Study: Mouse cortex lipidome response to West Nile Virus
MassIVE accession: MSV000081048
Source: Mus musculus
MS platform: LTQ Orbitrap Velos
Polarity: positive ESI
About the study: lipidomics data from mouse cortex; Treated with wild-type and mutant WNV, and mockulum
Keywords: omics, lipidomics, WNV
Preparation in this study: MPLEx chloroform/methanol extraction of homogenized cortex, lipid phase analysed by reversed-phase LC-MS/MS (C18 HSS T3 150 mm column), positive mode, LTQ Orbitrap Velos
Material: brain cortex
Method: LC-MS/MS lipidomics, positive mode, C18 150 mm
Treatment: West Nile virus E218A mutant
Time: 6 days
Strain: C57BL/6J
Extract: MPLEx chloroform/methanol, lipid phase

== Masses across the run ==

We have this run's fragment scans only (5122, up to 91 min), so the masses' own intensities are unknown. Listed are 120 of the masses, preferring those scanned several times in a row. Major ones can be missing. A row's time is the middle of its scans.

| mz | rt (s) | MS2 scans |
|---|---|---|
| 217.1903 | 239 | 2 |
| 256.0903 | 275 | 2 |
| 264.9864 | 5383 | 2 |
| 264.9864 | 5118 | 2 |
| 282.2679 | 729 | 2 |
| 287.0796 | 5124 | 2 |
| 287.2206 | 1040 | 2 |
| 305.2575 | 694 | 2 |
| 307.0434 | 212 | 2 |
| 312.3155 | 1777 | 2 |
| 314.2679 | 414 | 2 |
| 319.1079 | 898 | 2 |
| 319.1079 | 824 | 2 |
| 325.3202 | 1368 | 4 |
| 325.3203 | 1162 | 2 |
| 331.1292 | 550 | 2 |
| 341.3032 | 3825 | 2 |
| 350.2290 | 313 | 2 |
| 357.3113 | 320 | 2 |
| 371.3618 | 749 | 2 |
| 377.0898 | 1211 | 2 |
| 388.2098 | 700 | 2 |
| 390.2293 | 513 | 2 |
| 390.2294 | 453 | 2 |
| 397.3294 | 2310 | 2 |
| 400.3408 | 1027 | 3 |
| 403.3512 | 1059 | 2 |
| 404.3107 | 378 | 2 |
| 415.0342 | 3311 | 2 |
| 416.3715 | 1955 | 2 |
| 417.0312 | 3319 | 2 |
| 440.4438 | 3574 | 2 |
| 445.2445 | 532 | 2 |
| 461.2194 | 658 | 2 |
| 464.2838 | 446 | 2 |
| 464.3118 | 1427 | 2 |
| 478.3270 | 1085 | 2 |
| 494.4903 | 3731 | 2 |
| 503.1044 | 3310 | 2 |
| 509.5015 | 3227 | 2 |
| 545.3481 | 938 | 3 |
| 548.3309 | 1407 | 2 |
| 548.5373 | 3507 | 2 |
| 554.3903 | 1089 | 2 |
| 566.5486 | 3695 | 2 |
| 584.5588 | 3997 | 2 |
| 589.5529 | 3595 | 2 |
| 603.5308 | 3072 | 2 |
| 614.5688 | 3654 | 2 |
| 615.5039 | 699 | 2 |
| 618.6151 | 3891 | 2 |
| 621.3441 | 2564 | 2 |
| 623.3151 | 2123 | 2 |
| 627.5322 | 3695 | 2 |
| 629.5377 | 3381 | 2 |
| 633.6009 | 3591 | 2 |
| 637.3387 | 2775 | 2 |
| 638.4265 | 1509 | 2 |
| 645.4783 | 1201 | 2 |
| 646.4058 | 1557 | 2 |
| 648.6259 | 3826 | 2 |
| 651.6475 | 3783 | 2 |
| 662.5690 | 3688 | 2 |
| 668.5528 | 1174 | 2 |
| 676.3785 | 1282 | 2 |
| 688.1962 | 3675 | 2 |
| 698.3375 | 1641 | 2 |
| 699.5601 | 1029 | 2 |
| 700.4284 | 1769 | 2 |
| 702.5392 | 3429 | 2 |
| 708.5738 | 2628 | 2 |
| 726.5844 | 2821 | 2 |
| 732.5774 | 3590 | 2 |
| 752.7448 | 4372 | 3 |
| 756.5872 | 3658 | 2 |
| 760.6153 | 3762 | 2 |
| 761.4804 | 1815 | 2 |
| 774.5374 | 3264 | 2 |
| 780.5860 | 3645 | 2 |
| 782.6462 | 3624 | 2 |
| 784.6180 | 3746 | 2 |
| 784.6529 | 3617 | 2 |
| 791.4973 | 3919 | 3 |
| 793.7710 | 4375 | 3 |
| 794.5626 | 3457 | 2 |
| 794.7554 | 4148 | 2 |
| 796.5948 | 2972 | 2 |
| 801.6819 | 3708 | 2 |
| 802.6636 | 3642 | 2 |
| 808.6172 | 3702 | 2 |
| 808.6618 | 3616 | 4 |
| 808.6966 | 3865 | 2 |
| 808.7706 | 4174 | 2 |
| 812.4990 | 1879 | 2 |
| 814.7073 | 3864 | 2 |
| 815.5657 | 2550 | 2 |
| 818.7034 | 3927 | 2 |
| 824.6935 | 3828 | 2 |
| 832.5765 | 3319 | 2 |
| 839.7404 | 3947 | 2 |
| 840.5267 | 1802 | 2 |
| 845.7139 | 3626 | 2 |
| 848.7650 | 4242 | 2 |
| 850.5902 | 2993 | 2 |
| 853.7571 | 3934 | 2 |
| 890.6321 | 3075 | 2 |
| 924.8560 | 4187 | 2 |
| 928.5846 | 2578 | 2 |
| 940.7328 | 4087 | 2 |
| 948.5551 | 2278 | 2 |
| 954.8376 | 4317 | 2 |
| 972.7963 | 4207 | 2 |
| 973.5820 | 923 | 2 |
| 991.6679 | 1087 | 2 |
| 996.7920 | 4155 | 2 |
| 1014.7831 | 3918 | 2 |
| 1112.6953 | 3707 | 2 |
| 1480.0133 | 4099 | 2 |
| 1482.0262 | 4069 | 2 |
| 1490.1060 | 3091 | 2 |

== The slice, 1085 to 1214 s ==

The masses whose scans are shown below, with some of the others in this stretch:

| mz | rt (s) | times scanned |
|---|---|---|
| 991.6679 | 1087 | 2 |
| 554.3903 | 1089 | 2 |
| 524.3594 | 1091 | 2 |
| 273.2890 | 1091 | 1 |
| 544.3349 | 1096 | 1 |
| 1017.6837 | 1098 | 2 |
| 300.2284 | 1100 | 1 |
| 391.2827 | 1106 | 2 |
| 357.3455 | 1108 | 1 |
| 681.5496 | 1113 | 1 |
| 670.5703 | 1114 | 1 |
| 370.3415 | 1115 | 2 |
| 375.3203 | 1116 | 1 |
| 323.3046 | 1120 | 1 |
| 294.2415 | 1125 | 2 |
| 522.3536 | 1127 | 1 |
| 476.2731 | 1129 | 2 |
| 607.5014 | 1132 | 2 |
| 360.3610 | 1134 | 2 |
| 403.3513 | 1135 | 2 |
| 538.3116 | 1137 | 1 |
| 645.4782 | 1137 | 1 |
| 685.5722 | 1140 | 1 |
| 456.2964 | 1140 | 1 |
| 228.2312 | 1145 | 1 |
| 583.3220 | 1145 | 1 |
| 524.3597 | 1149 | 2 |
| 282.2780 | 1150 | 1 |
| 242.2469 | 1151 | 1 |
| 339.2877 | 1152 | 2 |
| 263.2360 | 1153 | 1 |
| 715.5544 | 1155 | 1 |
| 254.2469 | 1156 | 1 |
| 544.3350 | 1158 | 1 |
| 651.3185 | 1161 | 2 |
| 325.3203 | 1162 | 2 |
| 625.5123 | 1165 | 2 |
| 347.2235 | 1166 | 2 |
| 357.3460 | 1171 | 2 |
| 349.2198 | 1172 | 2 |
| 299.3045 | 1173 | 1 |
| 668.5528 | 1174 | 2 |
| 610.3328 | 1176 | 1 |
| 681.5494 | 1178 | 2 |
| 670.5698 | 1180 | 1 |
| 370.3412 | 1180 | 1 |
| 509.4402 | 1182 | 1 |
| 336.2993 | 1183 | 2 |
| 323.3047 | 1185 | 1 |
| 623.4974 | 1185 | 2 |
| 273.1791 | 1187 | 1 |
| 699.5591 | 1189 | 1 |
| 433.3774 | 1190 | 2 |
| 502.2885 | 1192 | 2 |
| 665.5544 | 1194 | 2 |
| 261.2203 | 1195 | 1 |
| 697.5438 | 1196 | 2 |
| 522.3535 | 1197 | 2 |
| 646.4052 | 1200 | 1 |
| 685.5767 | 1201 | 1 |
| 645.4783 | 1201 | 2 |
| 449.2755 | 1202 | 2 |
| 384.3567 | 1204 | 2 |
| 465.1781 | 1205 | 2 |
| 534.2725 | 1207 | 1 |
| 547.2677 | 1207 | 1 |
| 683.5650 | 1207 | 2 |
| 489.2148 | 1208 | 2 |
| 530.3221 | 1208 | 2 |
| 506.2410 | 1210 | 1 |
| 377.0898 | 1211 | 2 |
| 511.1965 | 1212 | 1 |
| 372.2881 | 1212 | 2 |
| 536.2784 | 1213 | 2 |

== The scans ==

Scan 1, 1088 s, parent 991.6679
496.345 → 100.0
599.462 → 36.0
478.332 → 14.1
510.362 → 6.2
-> The ion is C48H101N2O14P2+. This scan alone may not settle the call. Confidence 0.97.

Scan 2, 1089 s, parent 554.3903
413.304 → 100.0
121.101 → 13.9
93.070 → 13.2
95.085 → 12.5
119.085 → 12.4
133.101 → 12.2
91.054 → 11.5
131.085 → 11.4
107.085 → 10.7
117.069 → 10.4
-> Fragments with one fitting formula: 133.101 C10H13+, 121.101 C9H13+, 119.085 C9H11+, 95.085 C7H11+, 93.070 C7H9+.

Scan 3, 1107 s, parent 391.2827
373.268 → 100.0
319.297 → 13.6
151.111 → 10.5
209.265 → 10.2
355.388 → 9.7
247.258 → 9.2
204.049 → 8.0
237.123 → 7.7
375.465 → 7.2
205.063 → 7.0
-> Ion formula probably C24H39O4+.

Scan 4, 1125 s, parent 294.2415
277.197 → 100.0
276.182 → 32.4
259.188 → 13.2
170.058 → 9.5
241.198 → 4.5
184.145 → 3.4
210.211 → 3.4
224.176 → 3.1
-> Ion formula probably C18H32NO2+. This scan alone may not settle the call. Much of the strong signal is not assigned to this ion.

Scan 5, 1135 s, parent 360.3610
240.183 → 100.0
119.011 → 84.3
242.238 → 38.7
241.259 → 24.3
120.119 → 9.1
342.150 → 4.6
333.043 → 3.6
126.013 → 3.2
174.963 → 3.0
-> The ion is C25H46N+. This scan alone may not settle the call.

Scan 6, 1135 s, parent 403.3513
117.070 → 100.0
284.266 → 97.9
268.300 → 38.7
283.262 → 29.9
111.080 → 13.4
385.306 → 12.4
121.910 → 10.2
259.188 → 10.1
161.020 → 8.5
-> Fragments with one fitting formula: 117.070 C9H9+, 111.080 C7H11O+.

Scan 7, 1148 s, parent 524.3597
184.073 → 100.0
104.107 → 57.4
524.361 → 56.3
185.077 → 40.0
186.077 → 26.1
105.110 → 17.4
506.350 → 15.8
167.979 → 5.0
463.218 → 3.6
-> Mass differences fit H2O to 506.350. Ion formula probably C26H53NO7P+. What was isolated is the M+2 isotope of that ion. Confidence 0.81.

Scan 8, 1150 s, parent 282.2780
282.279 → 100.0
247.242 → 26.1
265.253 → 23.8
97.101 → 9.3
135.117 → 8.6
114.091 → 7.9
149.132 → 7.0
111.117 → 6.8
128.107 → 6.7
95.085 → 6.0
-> Mass differences fit NH3 to 265.253, H2O + NH3 to 247.242. Tentatively the lipid FA 18:1 amide (C18H35NO, [M+H]+). Confidence 0.50.

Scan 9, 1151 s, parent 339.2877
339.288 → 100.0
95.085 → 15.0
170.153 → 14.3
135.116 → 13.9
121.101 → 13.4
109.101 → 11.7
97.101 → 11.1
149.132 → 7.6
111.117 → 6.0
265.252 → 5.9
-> Ion C21H39O3+, likely [M+H-H2O]+ of C21H40O4; structure open. Confidence 0.83.

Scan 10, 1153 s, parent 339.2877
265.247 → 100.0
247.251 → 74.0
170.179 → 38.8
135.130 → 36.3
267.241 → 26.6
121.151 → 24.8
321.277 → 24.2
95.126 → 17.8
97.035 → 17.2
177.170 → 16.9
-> Mass differences fit H2O to 321.277. Ion formula probably C21H39O3+. Much of the strong signal is not assigned to this ion.

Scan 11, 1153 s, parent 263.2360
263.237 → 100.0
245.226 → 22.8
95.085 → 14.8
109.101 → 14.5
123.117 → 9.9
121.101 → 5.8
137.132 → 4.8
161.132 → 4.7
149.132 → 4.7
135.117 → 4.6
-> Mass differences fit H2O to 245.226. Peaks explained: 245.226 C18H29+, 137.132 C10H17+, 123.117 C9H15+, 121.101 C9H13+, 109.101 C8H13+, 95.085 C7H11+. The ion is C18H31O+. Confidence 1.00. Likely class: Fatty Acyls.

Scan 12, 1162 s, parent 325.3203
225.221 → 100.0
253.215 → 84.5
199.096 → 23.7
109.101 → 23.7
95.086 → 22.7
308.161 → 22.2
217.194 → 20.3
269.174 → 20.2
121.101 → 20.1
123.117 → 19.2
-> Ion formula probably C20H41N2O+. This scan alone may not settle the call. Confidence 0.77.

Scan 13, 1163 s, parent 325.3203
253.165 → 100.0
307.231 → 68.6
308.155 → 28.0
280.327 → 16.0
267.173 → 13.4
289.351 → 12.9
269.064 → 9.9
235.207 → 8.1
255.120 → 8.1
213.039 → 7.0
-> Ion formula probably C20H41N2O+. This scan alone may not settle the call. Much of the strong signal is not assigned to this ion.

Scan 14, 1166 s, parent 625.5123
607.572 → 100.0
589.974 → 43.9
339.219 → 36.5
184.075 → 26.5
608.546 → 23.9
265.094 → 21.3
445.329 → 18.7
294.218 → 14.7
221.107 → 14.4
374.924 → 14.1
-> Ion formula probably C36H69N2O6+. Another ion of the same compound would help confirm this.

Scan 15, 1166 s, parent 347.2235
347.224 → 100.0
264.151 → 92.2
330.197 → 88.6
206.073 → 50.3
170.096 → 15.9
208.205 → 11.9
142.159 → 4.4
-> Mass differences fit NH3 to 330.197. Ion formula probably C21H32ClN2+. Confidence 0.66.

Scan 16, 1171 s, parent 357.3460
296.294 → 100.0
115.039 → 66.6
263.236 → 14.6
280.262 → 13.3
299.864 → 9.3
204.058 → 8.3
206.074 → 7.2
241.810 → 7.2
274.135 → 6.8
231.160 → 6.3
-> Assigned product ions: 296.294 C19H38NO+, 280.262 C18H34NO+. Ion formula probably C21H45N2O2+. Confidence 0.56.
Chance of each structure for C21H44N2O2 [M+H]+: 3-(hexadecanoylamino)-N,N-dimethylpropan-1-amine oxide, CCCCCCCCCCCCCCCC(=O)NCCC[N+](C)(C)[O-] (0.15) | N-[3-(2-hydroxyethylamino)propyl]hexadecanamide, CCCCCCCCCCCCCCCC(=O)NCCCNCCO (0.06) | something else (0.79)

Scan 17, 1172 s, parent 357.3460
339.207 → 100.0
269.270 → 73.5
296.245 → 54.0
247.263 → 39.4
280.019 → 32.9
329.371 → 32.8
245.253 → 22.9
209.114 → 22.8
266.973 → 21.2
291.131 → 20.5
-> Ion formula probably C21H45N2O2+. This scan alone may not settle the call.

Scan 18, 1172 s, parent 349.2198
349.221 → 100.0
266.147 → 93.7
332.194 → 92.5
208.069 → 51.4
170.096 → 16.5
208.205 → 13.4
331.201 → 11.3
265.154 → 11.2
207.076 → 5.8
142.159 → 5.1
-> Mass differences fit NH3 to 332.194. Fragments with one fitting formula: 142.159 C9H20N+. Formula candidates: C16H30N4NaO3+, score 0.42.

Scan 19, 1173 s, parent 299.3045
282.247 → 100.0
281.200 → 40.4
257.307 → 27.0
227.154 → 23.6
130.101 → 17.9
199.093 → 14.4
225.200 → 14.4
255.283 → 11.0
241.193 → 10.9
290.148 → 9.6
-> Ion formula probably C18H39N2O+. This scan alone may not settle the call. Much of the strong signal is not assigned to this ion.

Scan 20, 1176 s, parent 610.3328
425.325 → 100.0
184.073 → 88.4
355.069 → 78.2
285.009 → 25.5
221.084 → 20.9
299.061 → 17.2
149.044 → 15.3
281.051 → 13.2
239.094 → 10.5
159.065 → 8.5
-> Fragments with one fitting formula: 159.065 C7H11O4+.

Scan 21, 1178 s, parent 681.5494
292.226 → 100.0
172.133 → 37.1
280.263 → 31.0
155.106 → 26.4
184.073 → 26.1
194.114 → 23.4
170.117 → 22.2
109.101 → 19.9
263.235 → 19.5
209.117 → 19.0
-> Fragments with one fitting formula: 172.133 C9H18NO2+, 155.106 C9H15O2+, 109.101 C8H13+.

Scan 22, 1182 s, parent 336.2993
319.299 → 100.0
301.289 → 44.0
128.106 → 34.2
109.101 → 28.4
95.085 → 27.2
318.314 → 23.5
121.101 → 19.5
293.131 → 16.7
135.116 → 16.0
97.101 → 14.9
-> Fragments with one fitting formula: 135.116 C10H15+, 121.101 C9H13+, 109.101 C8H13+, 97.101 C7H13+, 95.085 C7H11+.

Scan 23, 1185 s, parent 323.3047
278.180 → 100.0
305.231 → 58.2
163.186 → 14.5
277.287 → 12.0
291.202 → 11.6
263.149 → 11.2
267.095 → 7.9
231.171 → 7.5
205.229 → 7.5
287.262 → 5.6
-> Ion formula probably C20H39N2O+. This scan alone may not settle the call. Much of the strong signal is not assigned to this ion.

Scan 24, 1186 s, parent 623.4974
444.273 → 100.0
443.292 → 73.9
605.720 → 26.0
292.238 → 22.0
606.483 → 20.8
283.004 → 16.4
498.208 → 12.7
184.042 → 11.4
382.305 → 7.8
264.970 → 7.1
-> Ion formula probably C36H67N2O6+. Another ion of the same compound would help confirm this. Much of the strong signal is not assigned to this ion.

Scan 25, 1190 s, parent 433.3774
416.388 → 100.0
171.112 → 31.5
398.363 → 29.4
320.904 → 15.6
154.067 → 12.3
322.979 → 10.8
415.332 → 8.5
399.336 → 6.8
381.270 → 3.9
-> Ion formula probably C27H49N2O2+. This scan alone may not settle the call. Much of the strong signal is not assigned to this ion.

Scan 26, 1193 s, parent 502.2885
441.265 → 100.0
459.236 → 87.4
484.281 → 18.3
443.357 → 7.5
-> Mass differences fit H2O to 484.281. Ion formula probably C23H46NNaO7P+. This scan alone may not settle the call. Confidence 0.80.

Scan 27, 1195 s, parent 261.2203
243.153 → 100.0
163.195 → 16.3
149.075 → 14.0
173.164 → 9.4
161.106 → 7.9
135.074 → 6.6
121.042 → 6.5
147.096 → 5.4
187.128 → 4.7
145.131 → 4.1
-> The ion is C18H29O+. This scan alone may not settle the call. Much of the strong signal is not assigned to this ion.

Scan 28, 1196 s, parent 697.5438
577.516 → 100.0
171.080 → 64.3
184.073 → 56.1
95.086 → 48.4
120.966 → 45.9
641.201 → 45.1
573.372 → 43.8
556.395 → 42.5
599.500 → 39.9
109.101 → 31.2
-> Fragments with one fitting formula: 109.101 C8H13+, 95.086 C7H11+.

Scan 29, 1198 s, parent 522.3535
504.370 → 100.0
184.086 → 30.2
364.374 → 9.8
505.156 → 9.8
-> Ion formula probably C26H53NO7P+. Much of the strong signal is not assigned to this ion.

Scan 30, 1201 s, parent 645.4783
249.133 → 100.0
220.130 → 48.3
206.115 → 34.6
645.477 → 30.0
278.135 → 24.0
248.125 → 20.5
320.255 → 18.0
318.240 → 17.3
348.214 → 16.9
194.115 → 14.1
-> Ion C36H66N2NaO6+, likely [M+Na]+ of C36H66N2O6; structure open. Confidence 0.81.

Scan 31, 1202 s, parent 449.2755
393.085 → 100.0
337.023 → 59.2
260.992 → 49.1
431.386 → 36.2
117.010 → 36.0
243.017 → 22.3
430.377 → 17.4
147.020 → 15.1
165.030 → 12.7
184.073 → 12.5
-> No confident match or formula.

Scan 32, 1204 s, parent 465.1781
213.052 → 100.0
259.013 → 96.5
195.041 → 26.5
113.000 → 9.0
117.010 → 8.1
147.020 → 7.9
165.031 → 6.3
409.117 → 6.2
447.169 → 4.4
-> Formula candidates: C20H35O8P2+, score 0.65. Top candidate: [M+H]+ of C20H34O8P2.

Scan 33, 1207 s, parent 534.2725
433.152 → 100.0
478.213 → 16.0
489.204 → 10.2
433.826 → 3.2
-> Fragment formulas: 478.213 C30H28N3O3+, 433.152 C28H21N2O3+. Ion formula probably C34H36N3O3+. Confidence 0.76.

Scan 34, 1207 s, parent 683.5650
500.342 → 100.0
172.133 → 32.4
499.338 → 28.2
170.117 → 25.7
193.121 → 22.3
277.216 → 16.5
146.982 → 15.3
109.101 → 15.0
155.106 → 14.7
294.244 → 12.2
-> Fragments with one fitting formula: 172.133 C9H18NO2+, 155.106 C9H15O2+, 109.101 C8H13+.

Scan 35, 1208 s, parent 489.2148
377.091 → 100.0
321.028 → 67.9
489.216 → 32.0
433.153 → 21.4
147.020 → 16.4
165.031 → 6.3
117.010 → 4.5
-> Mass differences fit C4H8 to 433.153. Formula candidates: C23H39O7P2+, score 0.36; C28H35NaO4P+, score 0.09.

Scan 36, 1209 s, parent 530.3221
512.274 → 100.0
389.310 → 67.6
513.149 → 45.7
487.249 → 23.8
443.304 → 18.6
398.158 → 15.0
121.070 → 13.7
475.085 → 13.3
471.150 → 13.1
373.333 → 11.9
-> Ion formula probably C27H49NO7P+.

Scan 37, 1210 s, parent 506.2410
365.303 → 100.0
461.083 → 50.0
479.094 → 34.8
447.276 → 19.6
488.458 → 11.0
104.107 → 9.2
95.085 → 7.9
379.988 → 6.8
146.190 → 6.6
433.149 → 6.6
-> Fragments with one fitting formula: 104.107 C5H14NO+, 95.085 C7H11+.

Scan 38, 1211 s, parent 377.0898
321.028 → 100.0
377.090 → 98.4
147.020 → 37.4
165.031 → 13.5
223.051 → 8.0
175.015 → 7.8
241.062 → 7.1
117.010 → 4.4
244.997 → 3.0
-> Likely metal adduct ion. Confidence 0.66.

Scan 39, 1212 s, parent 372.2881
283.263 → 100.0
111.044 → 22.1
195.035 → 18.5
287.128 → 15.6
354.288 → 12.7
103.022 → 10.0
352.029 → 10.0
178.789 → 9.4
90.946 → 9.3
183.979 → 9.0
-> Ion formula probably C24H38NO2+. Confidence 0.65.

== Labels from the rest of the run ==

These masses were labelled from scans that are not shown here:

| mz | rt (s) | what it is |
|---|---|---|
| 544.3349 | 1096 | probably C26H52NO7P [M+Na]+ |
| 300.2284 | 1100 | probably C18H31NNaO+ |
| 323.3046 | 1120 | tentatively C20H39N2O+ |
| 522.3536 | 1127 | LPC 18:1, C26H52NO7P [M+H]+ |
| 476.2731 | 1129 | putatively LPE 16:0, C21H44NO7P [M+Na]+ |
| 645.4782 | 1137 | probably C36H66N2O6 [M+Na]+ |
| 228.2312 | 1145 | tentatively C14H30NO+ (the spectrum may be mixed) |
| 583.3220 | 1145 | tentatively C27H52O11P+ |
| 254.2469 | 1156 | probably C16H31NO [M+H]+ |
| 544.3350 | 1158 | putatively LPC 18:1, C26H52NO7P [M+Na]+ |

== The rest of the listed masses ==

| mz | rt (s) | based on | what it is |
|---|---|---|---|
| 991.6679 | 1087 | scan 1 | probably C48H101N2O14P2+ |
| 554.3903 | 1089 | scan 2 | unassigned |
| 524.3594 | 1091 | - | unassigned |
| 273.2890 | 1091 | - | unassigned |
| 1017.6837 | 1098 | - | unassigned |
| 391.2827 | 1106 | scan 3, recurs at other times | tentatively C24H39O4+ (perhaps background, or a peak's tail) |
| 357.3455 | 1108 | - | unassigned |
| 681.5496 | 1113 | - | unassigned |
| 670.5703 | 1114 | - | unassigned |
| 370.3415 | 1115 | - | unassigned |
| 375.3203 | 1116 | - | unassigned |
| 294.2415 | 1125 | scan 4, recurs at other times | tentatively C18H32NO2+ (the spectrum may be mixed) (perhaps background, or a peak's tail) |
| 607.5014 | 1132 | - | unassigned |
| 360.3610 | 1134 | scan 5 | probably C25H46N+ |
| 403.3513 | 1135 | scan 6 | unassigned |
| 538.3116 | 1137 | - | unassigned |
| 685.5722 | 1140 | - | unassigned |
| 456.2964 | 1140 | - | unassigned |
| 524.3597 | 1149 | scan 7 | perhaps an isotope peak of C26H53NO7P+ |
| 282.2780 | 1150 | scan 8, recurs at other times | tentatively FA 18:1 amide, C18H35NO [M+H]+, usually a lab contaminant (perhaps background, or a peak's tail) |
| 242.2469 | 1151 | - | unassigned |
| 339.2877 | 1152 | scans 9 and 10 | probably C21H40O4 [M+H-H2O]+ |
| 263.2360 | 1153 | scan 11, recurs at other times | C18H31O+ (perhaps background, or a peak's tail) |
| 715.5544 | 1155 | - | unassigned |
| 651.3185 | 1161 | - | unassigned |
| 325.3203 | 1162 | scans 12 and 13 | tentatively C20H41N2O+ |
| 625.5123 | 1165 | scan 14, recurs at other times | tentatively C36H69N2O6+ (perhaps background, or a peak's tail) |
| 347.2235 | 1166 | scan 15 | tentatively C21H32ClN2+ |
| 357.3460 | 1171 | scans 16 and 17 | tentatively C21H45N2O2+ |
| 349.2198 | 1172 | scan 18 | unassigned |
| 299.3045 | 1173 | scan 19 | tentatively C18H39N2O+ (the spectrum may be mixed) |
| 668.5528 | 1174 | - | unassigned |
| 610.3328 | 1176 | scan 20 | unassigned |
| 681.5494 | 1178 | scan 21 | unassigned |
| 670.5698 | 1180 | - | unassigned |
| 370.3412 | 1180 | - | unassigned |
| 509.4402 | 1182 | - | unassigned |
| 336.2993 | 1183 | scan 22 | unassigned |
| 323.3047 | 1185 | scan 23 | tentatively C20H39N2O+ (the spectrum may be mixed) |
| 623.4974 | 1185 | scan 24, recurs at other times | tentatively C36H67N2O6+ (the spectrum may be mixed) (perhaps background, or a peak's tail) |
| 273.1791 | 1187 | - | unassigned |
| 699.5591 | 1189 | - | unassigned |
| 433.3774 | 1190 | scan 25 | tentatively C27H49N2O2+ (the spectrum may be mixed) |
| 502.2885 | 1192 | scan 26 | tentatively C23H46NNaO7P+ |
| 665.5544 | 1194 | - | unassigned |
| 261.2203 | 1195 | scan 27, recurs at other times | probably C18H29O+ (the spectrum may be mixed) (perhaps background, or a peak's tail) |
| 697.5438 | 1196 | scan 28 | unassigned |
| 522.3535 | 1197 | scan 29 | tentatively C26H53NO7P+ (the spectrum may be mixed) |
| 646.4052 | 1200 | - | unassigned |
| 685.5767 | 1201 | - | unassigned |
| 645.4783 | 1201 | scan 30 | probably C36H66N2O6 [M+Na]+ |
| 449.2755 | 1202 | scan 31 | unassigned |
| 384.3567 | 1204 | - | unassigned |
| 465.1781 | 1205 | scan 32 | unassigned |
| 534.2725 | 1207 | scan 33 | tentatively C34H36N3O3+ |
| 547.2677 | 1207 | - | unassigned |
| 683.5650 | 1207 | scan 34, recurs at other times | unassigned (perhaps background, or a peak's tail) |
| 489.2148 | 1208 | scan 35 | unassigned |
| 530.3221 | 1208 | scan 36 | tentatively C27H49NO7P+ |
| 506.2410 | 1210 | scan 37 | unassigned |
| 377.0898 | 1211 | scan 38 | probably a metal adduct ion |
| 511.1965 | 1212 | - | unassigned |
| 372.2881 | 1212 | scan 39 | tentatively C24H38NO2+ |
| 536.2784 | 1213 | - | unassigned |